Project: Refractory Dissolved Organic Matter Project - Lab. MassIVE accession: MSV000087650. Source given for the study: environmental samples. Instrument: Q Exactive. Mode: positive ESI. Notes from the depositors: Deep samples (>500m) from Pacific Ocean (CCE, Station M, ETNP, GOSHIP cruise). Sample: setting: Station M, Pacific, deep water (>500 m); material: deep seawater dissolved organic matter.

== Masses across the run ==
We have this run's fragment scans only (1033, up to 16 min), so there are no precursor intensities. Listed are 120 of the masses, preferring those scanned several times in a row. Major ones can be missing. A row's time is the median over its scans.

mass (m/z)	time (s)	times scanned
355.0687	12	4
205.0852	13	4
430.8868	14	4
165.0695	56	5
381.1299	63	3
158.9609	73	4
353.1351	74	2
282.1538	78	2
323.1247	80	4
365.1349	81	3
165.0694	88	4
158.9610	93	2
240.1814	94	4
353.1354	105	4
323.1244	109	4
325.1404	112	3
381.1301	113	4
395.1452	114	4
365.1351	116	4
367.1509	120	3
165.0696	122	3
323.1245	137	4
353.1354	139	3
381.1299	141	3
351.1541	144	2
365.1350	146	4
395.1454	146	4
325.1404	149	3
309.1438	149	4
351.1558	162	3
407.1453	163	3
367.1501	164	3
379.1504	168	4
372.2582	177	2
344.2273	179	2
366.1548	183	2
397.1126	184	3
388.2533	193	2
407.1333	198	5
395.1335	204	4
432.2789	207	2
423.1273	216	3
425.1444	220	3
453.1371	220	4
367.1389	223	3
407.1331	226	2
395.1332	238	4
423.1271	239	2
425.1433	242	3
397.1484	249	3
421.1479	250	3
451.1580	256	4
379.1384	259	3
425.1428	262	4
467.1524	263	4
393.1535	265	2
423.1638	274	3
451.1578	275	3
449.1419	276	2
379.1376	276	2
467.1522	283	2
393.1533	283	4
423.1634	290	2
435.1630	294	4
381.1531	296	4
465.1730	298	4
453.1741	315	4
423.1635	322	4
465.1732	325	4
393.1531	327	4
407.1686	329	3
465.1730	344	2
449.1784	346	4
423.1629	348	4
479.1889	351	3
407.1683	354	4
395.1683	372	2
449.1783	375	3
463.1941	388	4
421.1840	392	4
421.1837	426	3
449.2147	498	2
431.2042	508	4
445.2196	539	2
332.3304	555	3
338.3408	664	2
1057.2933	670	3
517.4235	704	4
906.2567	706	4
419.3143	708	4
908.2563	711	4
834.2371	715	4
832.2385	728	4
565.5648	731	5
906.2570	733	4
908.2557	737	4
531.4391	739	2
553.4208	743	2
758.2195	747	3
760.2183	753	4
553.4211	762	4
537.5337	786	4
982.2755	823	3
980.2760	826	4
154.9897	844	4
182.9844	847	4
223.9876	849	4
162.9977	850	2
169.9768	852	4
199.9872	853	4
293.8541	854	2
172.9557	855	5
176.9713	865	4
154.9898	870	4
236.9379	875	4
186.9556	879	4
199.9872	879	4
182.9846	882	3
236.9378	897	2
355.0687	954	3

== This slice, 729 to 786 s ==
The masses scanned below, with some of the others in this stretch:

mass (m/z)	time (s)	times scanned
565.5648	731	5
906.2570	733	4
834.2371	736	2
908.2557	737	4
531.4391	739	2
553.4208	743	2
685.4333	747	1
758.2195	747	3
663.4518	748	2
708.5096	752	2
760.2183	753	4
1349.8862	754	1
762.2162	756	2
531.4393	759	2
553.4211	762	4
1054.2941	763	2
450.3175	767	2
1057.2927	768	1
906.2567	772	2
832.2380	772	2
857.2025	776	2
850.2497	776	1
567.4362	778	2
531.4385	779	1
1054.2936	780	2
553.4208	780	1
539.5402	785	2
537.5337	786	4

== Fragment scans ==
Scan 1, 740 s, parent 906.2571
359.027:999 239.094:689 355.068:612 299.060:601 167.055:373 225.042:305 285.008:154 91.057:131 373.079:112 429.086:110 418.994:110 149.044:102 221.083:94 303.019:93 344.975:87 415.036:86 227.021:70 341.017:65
Reads as siloxane background ion. Estimated probability 0.95.

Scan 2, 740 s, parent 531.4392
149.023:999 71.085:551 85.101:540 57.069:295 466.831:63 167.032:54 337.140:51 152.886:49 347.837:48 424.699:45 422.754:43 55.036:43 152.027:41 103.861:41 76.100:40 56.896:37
Best ion formula, uncertain: C34H59O4+. Estimated probability 0.81. Class: Benzene and substituted derivatives.
Peaks: 57.069 C4H9+; 71.085 C5H11+; 85.101 C6H13+; 149.023 C8H5O3+; 167.032 C8H7O4+

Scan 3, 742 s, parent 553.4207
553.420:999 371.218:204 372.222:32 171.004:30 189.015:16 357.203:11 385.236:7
Best ion formula, uncertain: C34H58NaO4+. Estimated probability 0.85. Class: Benzene and substituted derivatives.
Peaks: 189.015 C8H6NaO4+; 357.203 C20H30NaO4+; 371.218 C21H32NaO4+; 553.420 C34H58NaO4+ precursor
Structure candidates for C34H58O4 [M+Na]+, most likely first: Ditridecyl phthalate, CCCCCCCCCCCCCOC(=O)c1ccccc1C(=O)OCCCCCCCCCCCCC: 0.26; bis(2,4,6,8-tetramethylnonyl) benzene-1,2-dicarboxylate, CC(C)CC(C)CC(C)CC(C)COC(=O)c1ccccc1C(=O)OCC(C)CC(C)CC(C)CC(C)C: 0.12; CCCCCCCCCC(CC)COC(=O)c1ccccc1C(=O)OCC(CC)CCCCCCCCC: 0.07; bis(11-methyldodecyl) benzene-1,2-dicarboxylate, CC(C)CCCCCCCCCCOC(=O)c1ccccc1C(=O)OCCCCCCCCCCC(C)C: 0.06; something else: 0.49

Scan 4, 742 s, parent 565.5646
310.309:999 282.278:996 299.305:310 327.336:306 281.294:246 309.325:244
Likely N-[2-(hexadecanoylamino)ethyl]octadecanamide, CCCCCCCCCCCCCCCCCC(=O)NCCNC(=O)CCCCCCCCCCCCCCC or a close isomer (C36H72N2O2, [M+H]+). Estimated probability 0.73. Class: Fatty Acyls.
Peaks: 281.294 C18H37N2+; 282.278 C18H36NO+; 299.305 C18H39N2O+; 309.325 C20H41N2+; 310.309 C20H40NO+; 327.336 C20H43N2O+

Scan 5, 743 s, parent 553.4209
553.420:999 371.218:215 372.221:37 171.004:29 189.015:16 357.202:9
C34H58NaO4+; most likely C34H58O4 as [M+Na]+. No structure assigned. Estimated probability 0.80. Class: Benzene and substituted derivatives.
Peaks: 189.015 C8H6NaO4+; 357.202 C20H30NaO4+; 371.218 C21H32NaO4+; 553.420 C34H58NaO4+ precursor

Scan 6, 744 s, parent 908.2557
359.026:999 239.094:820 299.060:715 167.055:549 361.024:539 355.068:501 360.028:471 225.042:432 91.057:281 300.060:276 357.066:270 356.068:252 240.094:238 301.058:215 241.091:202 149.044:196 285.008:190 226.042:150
Reads as siloxane background ion. Estimated probability 0.95.

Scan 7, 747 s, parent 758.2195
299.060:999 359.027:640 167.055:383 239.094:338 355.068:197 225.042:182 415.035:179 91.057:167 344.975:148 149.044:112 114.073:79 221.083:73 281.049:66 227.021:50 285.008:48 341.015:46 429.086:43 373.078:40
Reads as siloxane background ion. Estimated probability 0.95.

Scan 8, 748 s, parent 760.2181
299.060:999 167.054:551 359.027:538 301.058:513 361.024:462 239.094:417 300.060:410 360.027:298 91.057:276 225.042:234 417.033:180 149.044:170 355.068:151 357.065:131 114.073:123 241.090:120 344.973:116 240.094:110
Reads as siloxane background ion. Estimated probability 0.95.

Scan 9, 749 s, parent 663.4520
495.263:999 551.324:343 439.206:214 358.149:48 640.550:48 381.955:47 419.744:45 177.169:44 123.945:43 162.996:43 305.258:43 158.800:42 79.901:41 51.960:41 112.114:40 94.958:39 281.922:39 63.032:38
C42H64O4P+; most likely C42H63O4P as [M+H]+. No structure assigned. This scan alone may not settle the call. Estimated probability 0.76.
Peaks: 495.263 C30H40O4P+; 551.324 C34H48O4P+
Structure candidates for C42H63O4P [M+H]+, most likely first: Tris(2,4-di-tert-butylphenyl)phosphate, CC(C)(C)c1ccc(OP(=O)(Oc2ccc(C(C)(C)C)cc2C(C)(C)C)Oc2ccc(C(C)(C)C)cc2C(C)(C)C)c(C(C)(C)C)c1: 0.39; tris(2,5-ditert-butylphenyl) phosphate, CC(C)(C)c1ccc(C(C)(C)C)c(OP(=O)(Oc2cc(C(C)(C)C)ccc2C(C)(C)C)Oc2cc(C(C)(C)C)ccc2C(C)(C)C)c1: 0.04; something else: 0.57

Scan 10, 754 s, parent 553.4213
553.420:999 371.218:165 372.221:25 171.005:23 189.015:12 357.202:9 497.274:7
Best ion formula, uncertain: C34H58NaO4+. Estimated probability 0.52. Class: Benzene and substituted derivatives.
Peaks: 189.015 C8H6NaO4+; 357.202 C20H30NaO4+; 371.218 C21H32NaO4+; 553.420 C34H58NaO4+ precursor
Structure candidates for C34H58O4 [M+Na]+, most likely first: Ditridecyl phthalate, CCCCCCCCCCCCCOC(=O)c1ccccc1C(=O)OCCCCCCCCCCCCC: 0.26; bis(2,4,6,8-tetramethylnonyl) benzene-1,2-dicarboxylate, CC(C)CC(C)CC(C)CC(C)COC(=O)c1ccccc1C(=O)OCC(C)CC(C)CC(C)CC(C)C: 0.05; CCCCCCCCCC(CC)COC(=O)c1ccccc1C(=O)OCC(CC)CCCCCCCCC: 0.03; something else: 0.66

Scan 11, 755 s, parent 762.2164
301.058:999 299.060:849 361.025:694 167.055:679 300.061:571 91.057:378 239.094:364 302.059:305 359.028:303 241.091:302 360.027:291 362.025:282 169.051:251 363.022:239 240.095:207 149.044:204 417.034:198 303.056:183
Formula: undetermined. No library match.

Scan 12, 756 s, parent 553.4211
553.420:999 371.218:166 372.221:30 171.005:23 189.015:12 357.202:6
C34H58NaO4+; most likely C34H58O4 as [M+Na]+. No structure assigned. Estimated probability 0.82. Class: Benzene and substituted derivatives.
Peaks: 189.015 C8H6NaO4+; 371.218 C21H32NaO4+; 553.420 C34H58NaO4+ precursor

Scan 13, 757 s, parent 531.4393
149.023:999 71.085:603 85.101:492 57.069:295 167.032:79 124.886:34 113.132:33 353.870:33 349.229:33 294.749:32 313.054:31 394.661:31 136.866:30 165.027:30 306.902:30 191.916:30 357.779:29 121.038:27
Appears at about the same time as scan 12, and the two masses fit one molecule, C34H58O4, as [M+Na]+ there and [M+H]+ here. So this ion is probably C34H59O4+.
Peaks: 57.069 C4H9+; 71.085 C5H11+; 85.101 C6H13+; 149.023 C8H5O3+; 167.032 C8H7O4+

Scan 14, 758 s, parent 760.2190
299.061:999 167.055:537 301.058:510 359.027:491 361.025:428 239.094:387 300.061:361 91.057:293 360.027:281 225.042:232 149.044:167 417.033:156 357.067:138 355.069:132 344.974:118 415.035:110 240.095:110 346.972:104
Reads as siloxane background ion. Estimated probability 0.95.

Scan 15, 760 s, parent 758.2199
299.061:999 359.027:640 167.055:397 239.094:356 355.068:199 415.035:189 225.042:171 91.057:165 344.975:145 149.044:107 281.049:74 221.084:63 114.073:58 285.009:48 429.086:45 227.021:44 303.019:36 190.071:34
Reads as siloxane background ion. Estimated probability 0.95.

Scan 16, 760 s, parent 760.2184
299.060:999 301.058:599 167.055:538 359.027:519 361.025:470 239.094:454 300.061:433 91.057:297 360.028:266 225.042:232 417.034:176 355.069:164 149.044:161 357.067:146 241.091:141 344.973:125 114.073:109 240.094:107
Reads as siloxane background ion. Estimated probability 0.95.

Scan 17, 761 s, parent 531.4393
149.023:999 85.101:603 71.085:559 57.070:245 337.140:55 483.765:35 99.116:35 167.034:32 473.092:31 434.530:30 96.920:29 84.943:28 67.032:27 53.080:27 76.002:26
Comes out with scan 12, and together they fit one molecule, C34H58O4, as [M+Na]+ there and [M+H]+ here. The ion is then C34H59O4+.
Peaks: 57.070 C4H9+; 71.085 C5H11+; 85.101 C6H13+; 149.023 C8H5O3+

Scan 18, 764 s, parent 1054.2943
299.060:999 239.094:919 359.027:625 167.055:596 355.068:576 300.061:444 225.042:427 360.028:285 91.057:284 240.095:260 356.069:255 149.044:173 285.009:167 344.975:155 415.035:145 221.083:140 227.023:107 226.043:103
Reads as siloxane background ion. Estimated probability 0.95.

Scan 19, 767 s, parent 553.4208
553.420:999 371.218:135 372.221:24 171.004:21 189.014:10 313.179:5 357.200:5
Best ion formula, uncertain: C34H58NaO4+. Estimated probability 0.70. Class: Benzene and substituted derivatives.
Peaks: 189.014 C8H6NaO4+; 371.218 C21H32NaO4+; 553.420 C34H58NaO4+ precursor
Structure candidates for C34H58O4 [M+Na]+, most likely first: Ditridecyl phthalate, CCCCCCCCCCCCCOC(=O)c1ccccc1C(=O)OCCCCCCCCCCCCC: 0.26; bis(2,4,6,8-tetramethylnonyl) benzene-1,2-dicarboxylate, CC(C)CC(C)CC(C)CC(C)COC(=O)c1ccccc1C(=O)OCC(C)CC(C)CC(C)CC(C)C: 0.10; CCCCCCCCCC(CC)COC(=O)c1ccccc1C(=O)OCC(CC)CCCCCCCCC: 0.05; bis(11-methyldodecyl) benzene-1,2-dicarboxylate, CC(C)CCCCCCCCCCOC(=O)c1ccccc1C(=O)OCCCCCCCCCCC(C)C: 0.05; something else: 0.54

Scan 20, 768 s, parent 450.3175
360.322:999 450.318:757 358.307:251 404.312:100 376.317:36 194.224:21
Candidate ion formulas, none certain: C24H45NNaO5+, score 0.20. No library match.

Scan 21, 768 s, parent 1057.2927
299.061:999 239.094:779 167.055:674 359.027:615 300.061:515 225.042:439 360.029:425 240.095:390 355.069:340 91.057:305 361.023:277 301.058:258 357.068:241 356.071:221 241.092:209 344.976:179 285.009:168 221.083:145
Reads as siloxane background ion. Estimated probability 0.95.

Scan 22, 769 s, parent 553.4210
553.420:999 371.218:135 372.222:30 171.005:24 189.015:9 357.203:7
Best ion formula, uncertain: C34H58NaO4+. Estimated probability 0.56. Class: Benzene and substituted derivatives.
Peaks: 189.015 C8H6NaO4+; 371.218 C21H32NaO4+; 553.420 C34H58NaO4+ precursor

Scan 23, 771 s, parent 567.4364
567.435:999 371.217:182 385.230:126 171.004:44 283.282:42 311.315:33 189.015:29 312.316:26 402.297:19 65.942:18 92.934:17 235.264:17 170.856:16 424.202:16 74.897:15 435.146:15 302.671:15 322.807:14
Best ion formula, uncertain: C35H60NaO4+. Estimated probability 0.76.
Peaks: 189.015 C8H6NaO4+; 371.217 C21H32NaO4+; 567.435 C35H60NaO4+ precursor
Structure candidates for C35H60O4 [M+Na]+, most likely first: CCCCCCCCCCC(CC)COC(=O)c1ccccc1C(=O)OCC(CC)CCCCCCCCC (in silico): 0.07; 2-O-tetradecyl 1-O-tridecyl benzene-1,2-dicarboxylate, CCCCCCCCCCCCCCOC(=O)c1ccccc1C(=O)OCCCCCCCCCCCCC: 0.04; 2-(9-heptylicosan-10-yloxycarbonyl)benzoic acid, CCCCCCCCCCC(OC(=O)c1ccccc1C(=O)O)C(CCCCCCC)CCCCCCCC: 0.04; something else: 0.85

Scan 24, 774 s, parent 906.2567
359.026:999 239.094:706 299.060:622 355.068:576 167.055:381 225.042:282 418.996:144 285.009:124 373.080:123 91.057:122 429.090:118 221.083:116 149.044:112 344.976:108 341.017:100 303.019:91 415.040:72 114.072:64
Reads as siloxane background ion. Estimated probability 0.95.

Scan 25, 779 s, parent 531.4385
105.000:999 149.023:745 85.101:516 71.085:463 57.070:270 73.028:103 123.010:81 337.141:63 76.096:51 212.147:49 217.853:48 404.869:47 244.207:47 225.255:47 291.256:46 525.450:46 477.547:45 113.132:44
Low-mass fragments fit 85.101 C6H13+, 73.028 C3H5O2+, 71.085 C5H11+, 57.070 C4H9+. Formula: undetermined. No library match.

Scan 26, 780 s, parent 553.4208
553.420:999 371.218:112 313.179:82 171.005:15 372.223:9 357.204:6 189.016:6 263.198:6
C34H58NaO4+; most likely C34H58O4 as [M+Na]+. No structure assigned. Estimated probability 0.76. Class: Benzene and substituted derivatives. This scan alone may not settle the call.
Peaks: 189.016 C8H6NaO4+; 263.198 C17H27O2+; 371.218 C21H32NaO4+; 553.420 C34H58NaO4+ precursor
Structure candidates for C34H58O4 [M+Na]+, most likely first: Ditridecyl phthalate, CCCCCCCCCCCCCOC(=O)c1ccccc1C(=O)OCCCCCCCCCCCCC: 0.19; bis(2,4,6,8-tetramethylnonyl) benzene-1,2-dicarboxylate, CC(C)CC(C)CC(C)CC(C)COC(=O)c1ccccc1C(=O)OCC(C)CC(C)CC(C)CC(C)C: 0.09; bis(11-methyldodecyl) benzene-1,2-dicarboxylate, CC(C)CCCCCCCCCCOC(=O)c1ccccc1C(=O)OCCCCCCCCCCC(C)C: 0.05; CCCCCCCCCC(CC)COC(=O)c1ccccc1C(=O)OCC(CC)CCCCCCCCC: 0.03; something else: 0.64

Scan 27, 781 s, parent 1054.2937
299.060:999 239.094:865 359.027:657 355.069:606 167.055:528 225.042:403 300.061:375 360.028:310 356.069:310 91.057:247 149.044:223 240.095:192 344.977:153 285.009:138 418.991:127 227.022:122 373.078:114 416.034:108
Reads as siloxane background ion. Estimated probability 0.95.

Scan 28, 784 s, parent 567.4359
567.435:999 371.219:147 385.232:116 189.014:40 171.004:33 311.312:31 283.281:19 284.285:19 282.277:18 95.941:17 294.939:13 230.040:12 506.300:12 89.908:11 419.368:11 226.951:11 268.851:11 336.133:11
Best ion formula, uncertain: C35H60NaO4+. This scan alone may not settle the call.

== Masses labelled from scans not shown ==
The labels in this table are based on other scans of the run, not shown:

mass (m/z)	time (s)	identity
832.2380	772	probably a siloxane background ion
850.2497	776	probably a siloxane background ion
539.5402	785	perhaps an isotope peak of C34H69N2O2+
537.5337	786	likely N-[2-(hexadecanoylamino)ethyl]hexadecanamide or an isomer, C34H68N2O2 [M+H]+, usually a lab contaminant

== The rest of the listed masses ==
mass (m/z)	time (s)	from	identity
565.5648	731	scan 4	likely N-[2-(hexadecanoylamino)ethyl]octadecanamide or an isomer, C36H72N2O2 [M+H]+, usually a lab contaminant
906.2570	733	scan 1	probably a siloxane background ion
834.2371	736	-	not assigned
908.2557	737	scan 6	probably a siloxane background ion
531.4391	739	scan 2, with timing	probably [M+H]+ of the molecule that gives 553.4208 (C34H58O4)
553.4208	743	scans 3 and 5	probably C34H58O4 [M+Na]+
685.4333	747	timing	probably [M+Na]+ of the molecule that gives 663.4518 (C42H63O4P)
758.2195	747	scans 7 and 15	probably a siloxane background ion
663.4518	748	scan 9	probably C42H63O4P [M+H]+
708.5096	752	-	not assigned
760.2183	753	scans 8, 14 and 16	probably a siloxane background ion
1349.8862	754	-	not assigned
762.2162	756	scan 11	not assigned
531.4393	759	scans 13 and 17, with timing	probably [M+H]+ of the molecule that gives 553.4211 (C34H58O4)
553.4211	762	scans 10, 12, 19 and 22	probably C34H58O4 [M+Na]+
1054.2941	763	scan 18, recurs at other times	probably a siloxane background ion (perhaps background, or a peak's tail)
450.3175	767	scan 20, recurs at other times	not assigned (perhaps background, or a peak's tail)
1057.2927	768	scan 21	probably a siloxane background ion
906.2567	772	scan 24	probably a siloxane background ion
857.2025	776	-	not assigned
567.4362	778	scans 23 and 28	tentatively C35H60NaO4+
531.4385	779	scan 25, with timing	probably [M+H]+ of the molecule that gives 553.4208 (C34H58O4)
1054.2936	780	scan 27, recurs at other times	probably a siloxane background ion (perhaps background, or a peak's tail)
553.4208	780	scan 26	probably C34H58O4 [M+Na]+

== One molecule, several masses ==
- At 743 s, 2 masses probably come from one molecule, C34H58O4: 553.4208 [M+Na]+ and 531.4391 [M+H]+.
- At 748 s, 2 masses probably come from one molecule, C42H63O4P: 663.4518 [M+H]+ and 685.4333 [M+Na]+.
- At 762 s, 2 masses probably come from one molecule, C34H58O4: 553.4211 [M+Na]+ and 531.4393 [M+H]+.
- At 780 s, 2 masses probably come from one molecule, C34H58O4: 553.4208 [M+Na]+ and 531.4385 [M+H]+.